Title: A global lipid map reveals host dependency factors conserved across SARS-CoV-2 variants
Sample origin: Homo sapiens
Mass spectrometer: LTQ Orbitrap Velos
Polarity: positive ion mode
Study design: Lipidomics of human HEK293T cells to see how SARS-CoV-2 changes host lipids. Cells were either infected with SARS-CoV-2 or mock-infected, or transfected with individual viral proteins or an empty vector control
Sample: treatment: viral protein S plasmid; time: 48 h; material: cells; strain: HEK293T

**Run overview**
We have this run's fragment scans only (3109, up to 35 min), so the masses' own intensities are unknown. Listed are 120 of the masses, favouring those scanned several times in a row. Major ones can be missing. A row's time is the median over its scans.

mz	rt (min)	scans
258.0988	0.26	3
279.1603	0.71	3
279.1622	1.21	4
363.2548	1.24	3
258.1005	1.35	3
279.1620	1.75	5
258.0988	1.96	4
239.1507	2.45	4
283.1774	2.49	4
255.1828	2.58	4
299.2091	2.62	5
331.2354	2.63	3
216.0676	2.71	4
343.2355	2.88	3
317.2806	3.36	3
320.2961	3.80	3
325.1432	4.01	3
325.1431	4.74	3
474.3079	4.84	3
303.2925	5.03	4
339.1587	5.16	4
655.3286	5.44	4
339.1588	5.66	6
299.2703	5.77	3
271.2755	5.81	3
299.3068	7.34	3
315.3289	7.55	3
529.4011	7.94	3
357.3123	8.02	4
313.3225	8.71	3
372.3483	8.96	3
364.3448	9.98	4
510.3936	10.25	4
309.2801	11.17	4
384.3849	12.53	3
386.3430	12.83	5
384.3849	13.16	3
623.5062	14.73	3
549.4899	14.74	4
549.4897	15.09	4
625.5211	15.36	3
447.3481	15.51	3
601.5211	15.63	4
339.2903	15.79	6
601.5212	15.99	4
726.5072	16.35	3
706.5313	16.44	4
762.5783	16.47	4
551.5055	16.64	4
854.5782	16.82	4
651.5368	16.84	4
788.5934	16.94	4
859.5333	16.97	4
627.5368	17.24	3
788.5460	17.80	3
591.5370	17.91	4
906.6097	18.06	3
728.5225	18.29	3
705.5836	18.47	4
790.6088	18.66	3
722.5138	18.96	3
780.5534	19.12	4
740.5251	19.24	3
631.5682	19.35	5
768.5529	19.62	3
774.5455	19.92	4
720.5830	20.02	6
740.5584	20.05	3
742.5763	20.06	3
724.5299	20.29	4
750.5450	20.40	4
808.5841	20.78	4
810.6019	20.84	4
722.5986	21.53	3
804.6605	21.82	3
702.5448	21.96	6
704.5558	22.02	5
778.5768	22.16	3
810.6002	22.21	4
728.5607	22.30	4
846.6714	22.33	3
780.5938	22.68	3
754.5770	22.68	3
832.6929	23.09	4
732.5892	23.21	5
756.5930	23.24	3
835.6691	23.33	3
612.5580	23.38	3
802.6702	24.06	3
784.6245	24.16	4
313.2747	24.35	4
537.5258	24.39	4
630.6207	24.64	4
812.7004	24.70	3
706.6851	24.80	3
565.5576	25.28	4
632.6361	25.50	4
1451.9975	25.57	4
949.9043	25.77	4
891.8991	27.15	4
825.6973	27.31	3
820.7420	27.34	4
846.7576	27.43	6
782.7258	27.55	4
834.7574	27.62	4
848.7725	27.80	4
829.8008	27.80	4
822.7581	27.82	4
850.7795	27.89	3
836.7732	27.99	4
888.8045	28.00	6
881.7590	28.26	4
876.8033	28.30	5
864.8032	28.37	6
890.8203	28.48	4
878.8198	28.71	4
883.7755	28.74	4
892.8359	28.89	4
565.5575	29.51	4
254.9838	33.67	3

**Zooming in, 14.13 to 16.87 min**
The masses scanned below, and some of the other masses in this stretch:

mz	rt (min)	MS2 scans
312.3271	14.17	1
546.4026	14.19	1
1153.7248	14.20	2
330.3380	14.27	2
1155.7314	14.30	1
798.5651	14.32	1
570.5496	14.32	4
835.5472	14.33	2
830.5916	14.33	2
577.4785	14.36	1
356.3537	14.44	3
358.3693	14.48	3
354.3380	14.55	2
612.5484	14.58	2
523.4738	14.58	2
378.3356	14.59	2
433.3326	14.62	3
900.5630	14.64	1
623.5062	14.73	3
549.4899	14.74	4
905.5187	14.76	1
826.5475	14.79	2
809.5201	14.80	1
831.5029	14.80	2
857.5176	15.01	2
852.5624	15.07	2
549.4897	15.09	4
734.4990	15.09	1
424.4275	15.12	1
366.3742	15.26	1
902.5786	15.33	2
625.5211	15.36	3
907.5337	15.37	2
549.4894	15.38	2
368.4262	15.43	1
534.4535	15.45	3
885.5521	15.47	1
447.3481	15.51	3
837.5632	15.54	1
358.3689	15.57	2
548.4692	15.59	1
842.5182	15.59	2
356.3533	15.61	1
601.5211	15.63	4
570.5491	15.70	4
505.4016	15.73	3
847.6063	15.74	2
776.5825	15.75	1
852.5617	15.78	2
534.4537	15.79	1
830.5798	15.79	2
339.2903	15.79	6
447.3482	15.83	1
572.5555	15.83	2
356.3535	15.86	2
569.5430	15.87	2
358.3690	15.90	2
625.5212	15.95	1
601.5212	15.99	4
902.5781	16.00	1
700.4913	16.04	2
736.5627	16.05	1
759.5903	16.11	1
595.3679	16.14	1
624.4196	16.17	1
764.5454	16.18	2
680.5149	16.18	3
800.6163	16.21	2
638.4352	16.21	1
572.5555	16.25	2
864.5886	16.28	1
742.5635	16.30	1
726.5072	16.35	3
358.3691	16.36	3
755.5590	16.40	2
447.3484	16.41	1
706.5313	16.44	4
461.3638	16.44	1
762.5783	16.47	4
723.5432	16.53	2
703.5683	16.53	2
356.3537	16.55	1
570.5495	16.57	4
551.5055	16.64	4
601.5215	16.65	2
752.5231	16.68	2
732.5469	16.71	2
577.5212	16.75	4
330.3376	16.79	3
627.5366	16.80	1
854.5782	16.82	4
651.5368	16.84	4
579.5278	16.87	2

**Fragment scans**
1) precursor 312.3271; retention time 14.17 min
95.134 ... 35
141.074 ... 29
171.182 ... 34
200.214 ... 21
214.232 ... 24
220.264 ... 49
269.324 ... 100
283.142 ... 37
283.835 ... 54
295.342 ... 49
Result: Tentative composition C20H42NO+. Some main peaks are unassigned, so the spectrum may be mixed.

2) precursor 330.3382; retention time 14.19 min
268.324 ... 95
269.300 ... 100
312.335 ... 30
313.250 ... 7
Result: Tentative composition C20H44NO2+. A better scan would help confirm this. Some main peaks are unassigned, so the spectrum may be mixed.

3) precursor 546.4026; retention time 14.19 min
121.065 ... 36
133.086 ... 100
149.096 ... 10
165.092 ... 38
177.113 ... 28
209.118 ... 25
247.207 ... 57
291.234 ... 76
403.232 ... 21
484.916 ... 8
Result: Tentatively CCCCCCCCCc1ccc(OCCOCCOCCOCCOCCOCCOCCO)cc1 or a related isomer (C29H52O8, [M+NH4]+). Confidence 0.51.
Candidates for C29H52O8 [M+NH4]+, with the chance of each:
- 21% CCCCCCCCCc1ccc(OCCOCCOCCOCCOCCOCCOCCO)cc1
- 17% CCCCCCC(C)(C)c1ccc(OCCOCCOCCOCCOCCOCCOCCO)cc1
- 62% other
Peaks:
- 121.065 = C8H9O+
- 149.096 = C10H13O+
- 165.092 = C10H13O2+
- 209.118 = C12H17O3+
- 247.207 = C17H27O+
- 291.234 = C19H31O2+

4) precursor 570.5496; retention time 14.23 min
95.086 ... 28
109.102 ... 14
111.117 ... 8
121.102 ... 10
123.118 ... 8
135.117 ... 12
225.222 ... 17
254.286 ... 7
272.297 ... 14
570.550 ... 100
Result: Fragments with one fitting formula: 135.117 C10H15+, 123.118 C9H15+, 121.102 C9H13+, 111.117 C8H15+, 109.102 C8H13+, 95.086 C7H11+.

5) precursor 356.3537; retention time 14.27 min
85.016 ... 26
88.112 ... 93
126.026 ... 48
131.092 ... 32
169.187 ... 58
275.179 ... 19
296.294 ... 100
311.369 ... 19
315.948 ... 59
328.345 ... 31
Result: Likely formula C22H45NO2 ([M+H]+, ion C22H46NO2+). Some main peaks are unassigned, so the spectrum may be mixed.

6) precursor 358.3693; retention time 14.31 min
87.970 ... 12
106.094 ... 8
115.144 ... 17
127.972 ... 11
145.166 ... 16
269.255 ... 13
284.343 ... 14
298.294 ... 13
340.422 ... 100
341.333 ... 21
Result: Tentative composition C22H48NO2+. Some main peaks are unassigned, so the spectrum may be mixed.

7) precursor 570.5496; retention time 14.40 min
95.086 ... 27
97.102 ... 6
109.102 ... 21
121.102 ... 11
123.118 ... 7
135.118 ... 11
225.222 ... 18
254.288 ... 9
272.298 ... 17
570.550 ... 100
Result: Fragments with one fitting formula: 135.118 C10H15+, 123.118 C9H15+, 121.102 C9H13+, 109.102 C8H13+, 95.086 C7H11+.

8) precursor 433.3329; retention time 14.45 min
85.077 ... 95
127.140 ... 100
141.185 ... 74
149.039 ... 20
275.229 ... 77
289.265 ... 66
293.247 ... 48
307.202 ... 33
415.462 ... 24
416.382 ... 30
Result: Tentative composition C27H45O4+. A better scan would help confirm this. Some main peaks are unassigned, so the spectrum may be mixed.

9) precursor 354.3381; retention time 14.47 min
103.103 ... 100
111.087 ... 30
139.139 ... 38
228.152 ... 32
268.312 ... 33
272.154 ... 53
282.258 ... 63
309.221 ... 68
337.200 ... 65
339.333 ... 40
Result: Tentative composition C22H44NO2+. A better scan would help confirm this. Some main peaks are unassigned, so the spectrum may be mixed.

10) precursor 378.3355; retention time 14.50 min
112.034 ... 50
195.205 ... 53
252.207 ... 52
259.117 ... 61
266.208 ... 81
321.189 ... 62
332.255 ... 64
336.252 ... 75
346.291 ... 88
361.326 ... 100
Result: Tentative composition C22H45NNaO2+. Another ion of the same compound would help confirm this. Some main peaks are unassigned, so the spectrum may be mixed.

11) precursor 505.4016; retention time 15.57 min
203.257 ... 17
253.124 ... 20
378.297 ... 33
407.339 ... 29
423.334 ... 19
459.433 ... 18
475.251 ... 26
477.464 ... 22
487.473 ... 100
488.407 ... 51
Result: Tentative composition C30H53N2O4+. A better scan would help confirm this. Some main peaks are unassigned, so the spectrum may be mixed.

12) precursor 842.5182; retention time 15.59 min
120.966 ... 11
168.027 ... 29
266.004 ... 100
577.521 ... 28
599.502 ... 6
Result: Tentative composition C42H78NNaO12P+. Confidence 0.57.
Peaks:
- 168.027 = C5H7NNaO4+
- 266.004 = C5H10NNaO8P+
- 599.502 = C37H68NaO4+

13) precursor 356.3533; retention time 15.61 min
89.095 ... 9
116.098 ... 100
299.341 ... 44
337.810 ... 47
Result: Composition C22H46NO2+; not identified further. Some main peaks are unassigned, so the spectrum may be mixed.

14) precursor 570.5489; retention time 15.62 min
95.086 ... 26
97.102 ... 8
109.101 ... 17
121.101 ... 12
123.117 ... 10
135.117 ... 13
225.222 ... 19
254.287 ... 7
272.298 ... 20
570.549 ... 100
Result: Fragments with one fitting formula: 135.117 C10H15+, 123.117 C9H15+, 121.101 C9H13+, 109.101 C8H13+, 97.102 C7H13+, 95.086 C7H11+.

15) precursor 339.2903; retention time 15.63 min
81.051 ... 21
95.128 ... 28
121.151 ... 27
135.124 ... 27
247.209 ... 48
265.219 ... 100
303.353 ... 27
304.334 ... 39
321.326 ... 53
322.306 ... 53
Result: Composition C21H39O3+; not identified further. A better scan would help confirm this. Some main peaks are unassigned, so the spectrum may be mixed.

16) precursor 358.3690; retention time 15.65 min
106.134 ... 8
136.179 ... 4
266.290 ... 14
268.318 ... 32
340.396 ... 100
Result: Tentative composition C22H48NO2+. Some main peaks are unassigned, so the spectrum may be mixed.

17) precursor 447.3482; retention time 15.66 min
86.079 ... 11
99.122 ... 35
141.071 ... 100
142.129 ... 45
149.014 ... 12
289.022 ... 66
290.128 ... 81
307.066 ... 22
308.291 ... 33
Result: Tentative composition C28H47O4+. Some main peaks are unassigned, so the spectrum may be mixed.

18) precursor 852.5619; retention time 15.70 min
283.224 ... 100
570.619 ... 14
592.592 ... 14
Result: Tentative composition C43H83NO13P+. Some main peaks are unassigned, so the spectrum may be mixed.

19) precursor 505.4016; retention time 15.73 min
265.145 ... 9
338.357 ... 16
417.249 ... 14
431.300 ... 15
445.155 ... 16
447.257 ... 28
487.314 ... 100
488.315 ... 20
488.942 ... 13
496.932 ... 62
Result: Tentative composition C30H53N2O4+. A better scan would help confirm this. Some main peaks are unassigned, so the spectrum may be mixed.

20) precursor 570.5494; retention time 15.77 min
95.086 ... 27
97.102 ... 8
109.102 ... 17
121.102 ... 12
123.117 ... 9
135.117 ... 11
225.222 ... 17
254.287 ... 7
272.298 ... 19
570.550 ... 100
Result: Fragments with one fitting formula: 135.117 C10H15+, 123.117 C9H15+, 121.102 C9H13+, 109.102 C8H13+, 97.102 C7H13+, 95.086 C7H11+.

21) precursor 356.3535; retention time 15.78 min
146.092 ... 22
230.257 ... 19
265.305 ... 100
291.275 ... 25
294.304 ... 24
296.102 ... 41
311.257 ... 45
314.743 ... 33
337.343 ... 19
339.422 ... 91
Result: Composition C22H46NO2+; not identified further. Some main peaks are unassigned, so the spectrum may be mixed.

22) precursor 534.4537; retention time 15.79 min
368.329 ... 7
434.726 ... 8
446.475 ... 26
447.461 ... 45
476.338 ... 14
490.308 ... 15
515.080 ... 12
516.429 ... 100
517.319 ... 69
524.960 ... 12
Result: Tentative composition C33H60NO4+. Some main peaks are unassigned, so the spectrum may be mixed.

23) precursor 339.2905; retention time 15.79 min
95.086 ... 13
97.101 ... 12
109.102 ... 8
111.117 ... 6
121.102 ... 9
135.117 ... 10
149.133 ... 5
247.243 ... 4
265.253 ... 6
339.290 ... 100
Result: Likely formula C21H40O4 ([M+H-H2O]+, ion C21H39O3+). Confidence 0.84.
Peaks:
- 95.086 = C7H11+
- 97.101 = C7H13+
- 109.102 = C8H13+
- 111.117 = C8H15+
- 121.102 = C9H13+
- 135.117 = C10H15+
- 149.133 = C11H17+
- 247.243 = C18H31+ (C3H8O3 lost)
- 265.253 = C18H33O+ (C3H6O2 lost)
- 339.290 = C21H39O3+ precursor

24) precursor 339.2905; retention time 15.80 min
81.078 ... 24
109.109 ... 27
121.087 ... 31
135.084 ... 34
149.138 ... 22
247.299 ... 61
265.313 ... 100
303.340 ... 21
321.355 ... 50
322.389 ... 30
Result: Tentative composition C21H39O3+. A better scan would help confirm this. Some main peaks are unassigned, so the spectrum may be mixed.

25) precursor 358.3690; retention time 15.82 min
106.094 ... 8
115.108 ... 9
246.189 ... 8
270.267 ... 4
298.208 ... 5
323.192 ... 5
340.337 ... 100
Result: Tentative composition C22H48NO2+.

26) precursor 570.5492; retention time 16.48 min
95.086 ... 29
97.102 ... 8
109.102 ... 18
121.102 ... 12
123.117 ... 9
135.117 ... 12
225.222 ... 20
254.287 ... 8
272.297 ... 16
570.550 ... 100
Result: Tentative composition C35H72NO4+. A better scan would help confirm this. Confidence 0.63.
Peaks:
- 95.086 = C7H11+
- 97.102 = C7H13+
- 109.102 = C8H13+
- 121.102 = C9H13+
- 123.117 = C9H15+
- 135.117 = C10H15+
- 225.222 = C15H29O+
- 570.550 = C35H72NO4+ precursor

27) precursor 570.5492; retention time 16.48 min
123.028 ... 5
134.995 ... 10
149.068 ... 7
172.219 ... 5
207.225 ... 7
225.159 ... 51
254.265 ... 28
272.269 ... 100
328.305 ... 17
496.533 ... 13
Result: Tentative composition C35H72NO4+. A better scan would help confirm this.

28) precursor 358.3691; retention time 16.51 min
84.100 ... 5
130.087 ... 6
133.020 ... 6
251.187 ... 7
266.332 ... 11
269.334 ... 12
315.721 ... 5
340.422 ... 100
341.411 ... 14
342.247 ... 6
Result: Tentative composition C22H48NO2+. Some main peaks are unassigned, so the spectrum may be mixed.

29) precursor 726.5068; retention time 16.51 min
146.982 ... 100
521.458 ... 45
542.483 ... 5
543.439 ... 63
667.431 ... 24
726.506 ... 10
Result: Likely formula C38H74NO8P ([M+Na]+, ion C38H74NNaO8P+). Confidence 0.87. Class: Glycerophospholipids.
Peaks:
- 146.982 = C2H5NaO4P+
- 521.458 = C33H61O4+
- 543.439 = C33H60NaO4+
- 726.506 = C38H74NNaO8P+ precursor

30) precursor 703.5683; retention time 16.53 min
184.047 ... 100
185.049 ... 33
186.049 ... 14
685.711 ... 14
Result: Tentative composition C47H75O4+. A better scan would help confirm this. Some main peaks are unassigned, so the spectrum may be mixed.

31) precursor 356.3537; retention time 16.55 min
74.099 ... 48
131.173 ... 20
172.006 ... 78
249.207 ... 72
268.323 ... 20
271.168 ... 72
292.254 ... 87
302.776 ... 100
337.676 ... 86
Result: Tentative composition C22H46NO2+. Some main peaks are unassigned, so the spectrum may be mixed.

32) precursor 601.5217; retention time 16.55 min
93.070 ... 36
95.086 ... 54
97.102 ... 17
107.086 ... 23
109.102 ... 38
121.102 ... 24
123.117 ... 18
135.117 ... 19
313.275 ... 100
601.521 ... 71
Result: Tentative composition C39H69O4+.
Peaks:
- 93.070 = C7H9+
- 95.086 = C7H11+
- 97.102 = C7H13+
- 107.086 = C8H11+
- 109.102 = C8H13+
- 121.102 = C9H13+
- 123.117 = C9H15+
- 135.117 = C10H15+
- 313.275 = C19H37O3+
- 601.521 = C39H69O4+ precursor

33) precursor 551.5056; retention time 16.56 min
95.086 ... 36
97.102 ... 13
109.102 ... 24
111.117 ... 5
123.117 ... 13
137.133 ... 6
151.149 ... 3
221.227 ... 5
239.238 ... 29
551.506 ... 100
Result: Composition C35H67O4+; not identified further. Confidence 1.00. Class: Glycerolipids.
Peaks:
- 95.086 = C7H11+
- 97.102 = C7H13+
- 109.102 = C8H13+
- 111.117 = C8H15+
- 123.117 = C9H15+
- 137.133 = C10H17+
- 151.149 = C11H19+
- 221.227 = C16H29+
- 239.238 = C16H31O+
- 551.506 = C35H67O4+ precursor

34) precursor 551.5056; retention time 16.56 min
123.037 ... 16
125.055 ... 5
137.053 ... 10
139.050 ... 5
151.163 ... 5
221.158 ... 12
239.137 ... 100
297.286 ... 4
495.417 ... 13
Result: Composition C35H67O4+; not identified further. A better scan would help confirm this. Some main peaks are unassigned, so the spectrum may be mixed.

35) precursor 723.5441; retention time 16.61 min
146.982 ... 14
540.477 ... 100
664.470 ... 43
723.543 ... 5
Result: Tentatively the lipid SM 34:2;O2 (C39H77N2O6P, [M+Na]+). Confidence 0.55.
Peaks:
- 146.982 = C2H5NaO4P+
- 540.477 = C34H63NNaO2+
- 664.470 = C36H68NNaO6P+ (C3H9N lost)
- 723.543 = C39H77N2NaO6P+ precursor

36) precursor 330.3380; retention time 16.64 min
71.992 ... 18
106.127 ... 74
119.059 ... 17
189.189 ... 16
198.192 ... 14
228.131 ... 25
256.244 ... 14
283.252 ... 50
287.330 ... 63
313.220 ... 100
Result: Tentative composition C20H44NO2+. Some main peaks are unassigned, so the spectrum may be mixed.

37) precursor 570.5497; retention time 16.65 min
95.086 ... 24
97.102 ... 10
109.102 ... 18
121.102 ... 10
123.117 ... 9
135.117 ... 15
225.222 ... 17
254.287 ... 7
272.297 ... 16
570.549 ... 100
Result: Tentative composition C35H72NO4+. A better scan would help confirm this. Confidence 0.58.
Peaks:
- 95.086 = C7H11+
- 97.102 = C7H13+
- 109.102 = C8H13+
- 121.102 = C9H13+
- 123.117 = C9H15+
- 135.117 = C10H15+
- 225.222 = C15H29O+
- 570.549 = C35H72NO4+ precursor

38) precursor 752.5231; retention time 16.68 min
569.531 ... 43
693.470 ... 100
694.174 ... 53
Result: Tentative composition C40H76NNaO8P+. A better scan would help confirm this.

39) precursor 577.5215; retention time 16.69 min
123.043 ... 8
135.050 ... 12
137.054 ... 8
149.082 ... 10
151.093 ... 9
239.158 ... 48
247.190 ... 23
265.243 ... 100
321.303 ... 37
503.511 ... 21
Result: Composition C37H69O4+; not identified further. A better scan would help confirm this. Some main peaks are unassigned, so the spectrum may be mixed.

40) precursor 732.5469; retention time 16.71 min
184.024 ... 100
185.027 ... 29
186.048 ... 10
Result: Candidate ion formulas, none certain: C40H80NO6P2+, score 0.37.

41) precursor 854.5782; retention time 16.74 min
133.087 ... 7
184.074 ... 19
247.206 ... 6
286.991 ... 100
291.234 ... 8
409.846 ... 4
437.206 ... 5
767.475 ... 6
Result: Tentative composition C43H85NO13P+. A better scan would help confirm this.

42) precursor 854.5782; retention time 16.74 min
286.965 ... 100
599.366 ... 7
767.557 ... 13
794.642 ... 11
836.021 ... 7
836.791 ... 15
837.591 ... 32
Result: Tentative composition C43H85NO13P+.

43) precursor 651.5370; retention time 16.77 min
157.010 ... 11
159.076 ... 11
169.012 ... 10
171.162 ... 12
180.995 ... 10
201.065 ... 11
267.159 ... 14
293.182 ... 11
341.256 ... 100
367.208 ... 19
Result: Composition C43H71O4+; not identified further. A better scan would help confirm this. Some main peaks are unassigned, so the spectrum may be mixed.

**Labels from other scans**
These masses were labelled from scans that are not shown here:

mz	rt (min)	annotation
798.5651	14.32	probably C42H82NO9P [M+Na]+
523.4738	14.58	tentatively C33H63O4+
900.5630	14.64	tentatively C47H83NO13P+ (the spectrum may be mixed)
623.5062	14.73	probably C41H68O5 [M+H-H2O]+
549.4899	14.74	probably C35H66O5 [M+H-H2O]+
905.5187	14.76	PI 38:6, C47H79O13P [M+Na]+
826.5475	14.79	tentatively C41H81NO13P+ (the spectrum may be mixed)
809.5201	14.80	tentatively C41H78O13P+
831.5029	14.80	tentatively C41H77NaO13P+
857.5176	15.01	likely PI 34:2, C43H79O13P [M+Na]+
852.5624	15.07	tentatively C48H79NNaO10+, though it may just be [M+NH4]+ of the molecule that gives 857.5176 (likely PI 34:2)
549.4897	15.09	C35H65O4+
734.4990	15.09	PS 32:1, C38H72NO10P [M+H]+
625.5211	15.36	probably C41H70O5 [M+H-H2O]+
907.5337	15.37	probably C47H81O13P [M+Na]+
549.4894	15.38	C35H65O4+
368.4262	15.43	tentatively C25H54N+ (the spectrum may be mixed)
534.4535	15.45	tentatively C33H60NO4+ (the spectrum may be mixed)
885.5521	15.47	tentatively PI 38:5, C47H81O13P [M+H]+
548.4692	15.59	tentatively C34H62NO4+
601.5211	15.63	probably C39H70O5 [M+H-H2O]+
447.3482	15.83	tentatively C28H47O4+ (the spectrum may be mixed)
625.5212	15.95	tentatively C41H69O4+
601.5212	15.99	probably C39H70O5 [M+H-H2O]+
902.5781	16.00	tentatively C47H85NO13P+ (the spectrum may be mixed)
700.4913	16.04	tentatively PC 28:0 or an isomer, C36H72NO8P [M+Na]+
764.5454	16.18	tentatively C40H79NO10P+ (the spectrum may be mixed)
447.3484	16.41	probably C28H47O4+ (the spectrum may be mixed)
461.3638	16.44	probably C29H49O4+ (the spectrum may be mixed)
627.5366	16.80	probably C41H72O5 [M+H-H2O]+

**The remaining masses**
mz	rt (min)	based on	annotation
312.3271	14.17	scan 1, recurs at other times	tentatively C20H42NO+ (the spectrum may be mixed) (perhaps background, or a peak's tail)
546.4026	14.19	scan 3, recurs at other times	tentatively CCCCCCCCCc1ccc(OCCOCCOCCOCCOCCOCCOCCO)cc1 or an isomer, C29H52O8 [M+NH4]+, usually a lab contaminant (perhaps background, or a peak's tail)
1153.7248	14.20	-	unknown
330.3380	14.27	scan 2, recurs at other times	tentatively C20H44NO2+ (the spectrum may be mixed) (perhaps background, or a peak's tail)
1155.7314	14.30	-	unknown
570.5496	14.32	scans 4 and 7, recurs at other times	unknown (perhaps background, or a peak's tail)
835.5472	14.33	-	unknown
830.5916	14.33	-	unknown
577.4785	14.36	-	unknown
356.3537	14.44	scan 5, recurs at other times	probably C22H45NO2 [M+H]+ (the spectrum may be mixed) (perhaps background, or a peak's tail)
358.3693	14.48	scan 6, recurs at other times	tentatively C22H48NO2+ (the spectrum may be mixed) (perhaps background, or a peak's tail)
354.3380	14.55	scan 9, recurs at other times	tentatively C22H44NO2+ (the spectrum may be mixed) (perhaps background, or a peak's tail)
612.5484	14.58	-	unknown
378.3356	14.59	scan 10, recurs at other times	tentatively C22H45NNaO2+ (the spectrum may be mixed) (perhaps background, or a peak's tail)
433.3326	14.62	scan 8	tentatively C27H45O4+ (the spectrum may be mixed)
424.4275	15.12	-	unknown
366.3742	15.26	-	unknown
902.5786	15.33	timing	probably [M+NH4]+ of the molecule that gives 907.5337 (C47H81O13P)
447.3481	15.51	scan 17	tentatively C28H47O4+ (the spectrum may be mixed)
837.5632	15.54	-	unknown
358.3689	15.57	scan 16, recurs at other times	tentatively C22H48NO2+ (the spectrum may be mixed) (perhaps background, or a peak's tail)
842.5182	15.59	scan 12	tentatively C42H78NNaO12P+
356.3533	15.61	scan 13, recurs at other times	probably C22H46NO2+ (the spectrum may be mixed) (perhaps background, or a peak's tail)
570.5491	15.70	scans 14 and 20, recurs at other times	unknown (perhaps background, or a peak's tail)
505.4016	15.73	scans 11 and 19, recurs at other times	tentatively C30H53N2O4+ (the spectrum may be mixed) (perhaps background, or a peak's tail)
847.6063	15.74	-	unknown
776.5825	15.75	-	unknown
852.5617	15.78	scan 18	tentatively C43H83NO13P+ (the spectrum may be mixed)
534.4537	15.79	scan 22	tentatively C33H60NO4+ (the spectrum may be mixed)
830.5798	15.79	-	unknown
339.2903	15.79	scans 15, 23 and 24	probably C21H40O4 [M+H-H2O]+
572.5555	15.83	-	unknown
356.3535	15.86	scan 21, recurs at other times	probably C22H46NO2+ (the spectrum may be mixed) (perhaps background, or a peak's tail)
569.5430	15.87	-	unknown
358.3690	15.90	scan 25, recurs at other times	tentatively C22H48NO2+ (perhaps background, or a peak's tail)
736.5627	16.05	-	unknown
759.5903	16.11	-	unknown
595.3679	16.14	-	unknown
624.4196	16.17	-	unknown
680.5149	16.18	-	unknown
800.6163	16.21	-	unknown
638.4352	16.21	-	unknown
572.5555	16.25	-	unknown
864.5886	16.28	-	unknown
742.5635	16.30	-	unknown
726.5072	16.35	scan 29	probably C38H74NO8P [M+Na]+
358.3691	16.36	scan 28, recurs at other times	tentatively C22H48NO2+ (the spectrum may be mixed) (perhaps background, or a peak's tail)
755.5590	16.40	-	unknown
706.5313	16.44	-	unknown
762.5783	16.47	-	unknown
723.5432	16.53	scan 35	tentatively SM 34:2;O2, C39H77N2O6P [M+Na]+
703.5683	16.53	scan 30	tentatively C47H75O4+ (the spectrum may be mixed)
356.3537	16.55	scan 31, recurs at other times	tentatively C22H46NO2+ (the spectrum may be mixed) (perhaps background, or a peak's tail)
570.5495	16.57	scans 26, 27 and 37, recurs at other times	tentatively C35H72NO4+ (perhaps background, or a peak's tail)
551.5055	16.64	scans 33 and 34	C35H67O4+
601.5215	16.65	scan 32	tentatively C39H69O4+
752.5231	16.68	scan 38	tentatively C40H76NNaO8P+
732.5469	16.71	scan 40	unknown
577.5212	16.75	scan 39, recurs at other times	probably C37H69O4+ (the spectrum may be mixed) (perhaps background, or a peak's tail)
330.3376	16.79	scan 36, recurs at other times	tentatively C20H44NO2+ (the spectrum may be mixed) (perhaps background, or a peak's tail)
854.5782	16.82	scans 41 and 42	tentatively C43H85NO13P+
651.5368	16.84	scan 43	probably C43H71O4+ (the spectrum may be mixed)
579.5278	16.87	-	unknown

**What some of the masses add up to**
- At 15.37 min, 2 masses probably come from one molecule, C47H81O13P: 907.5337 [M+Na]+ and 902.5786 [M+NH4]+.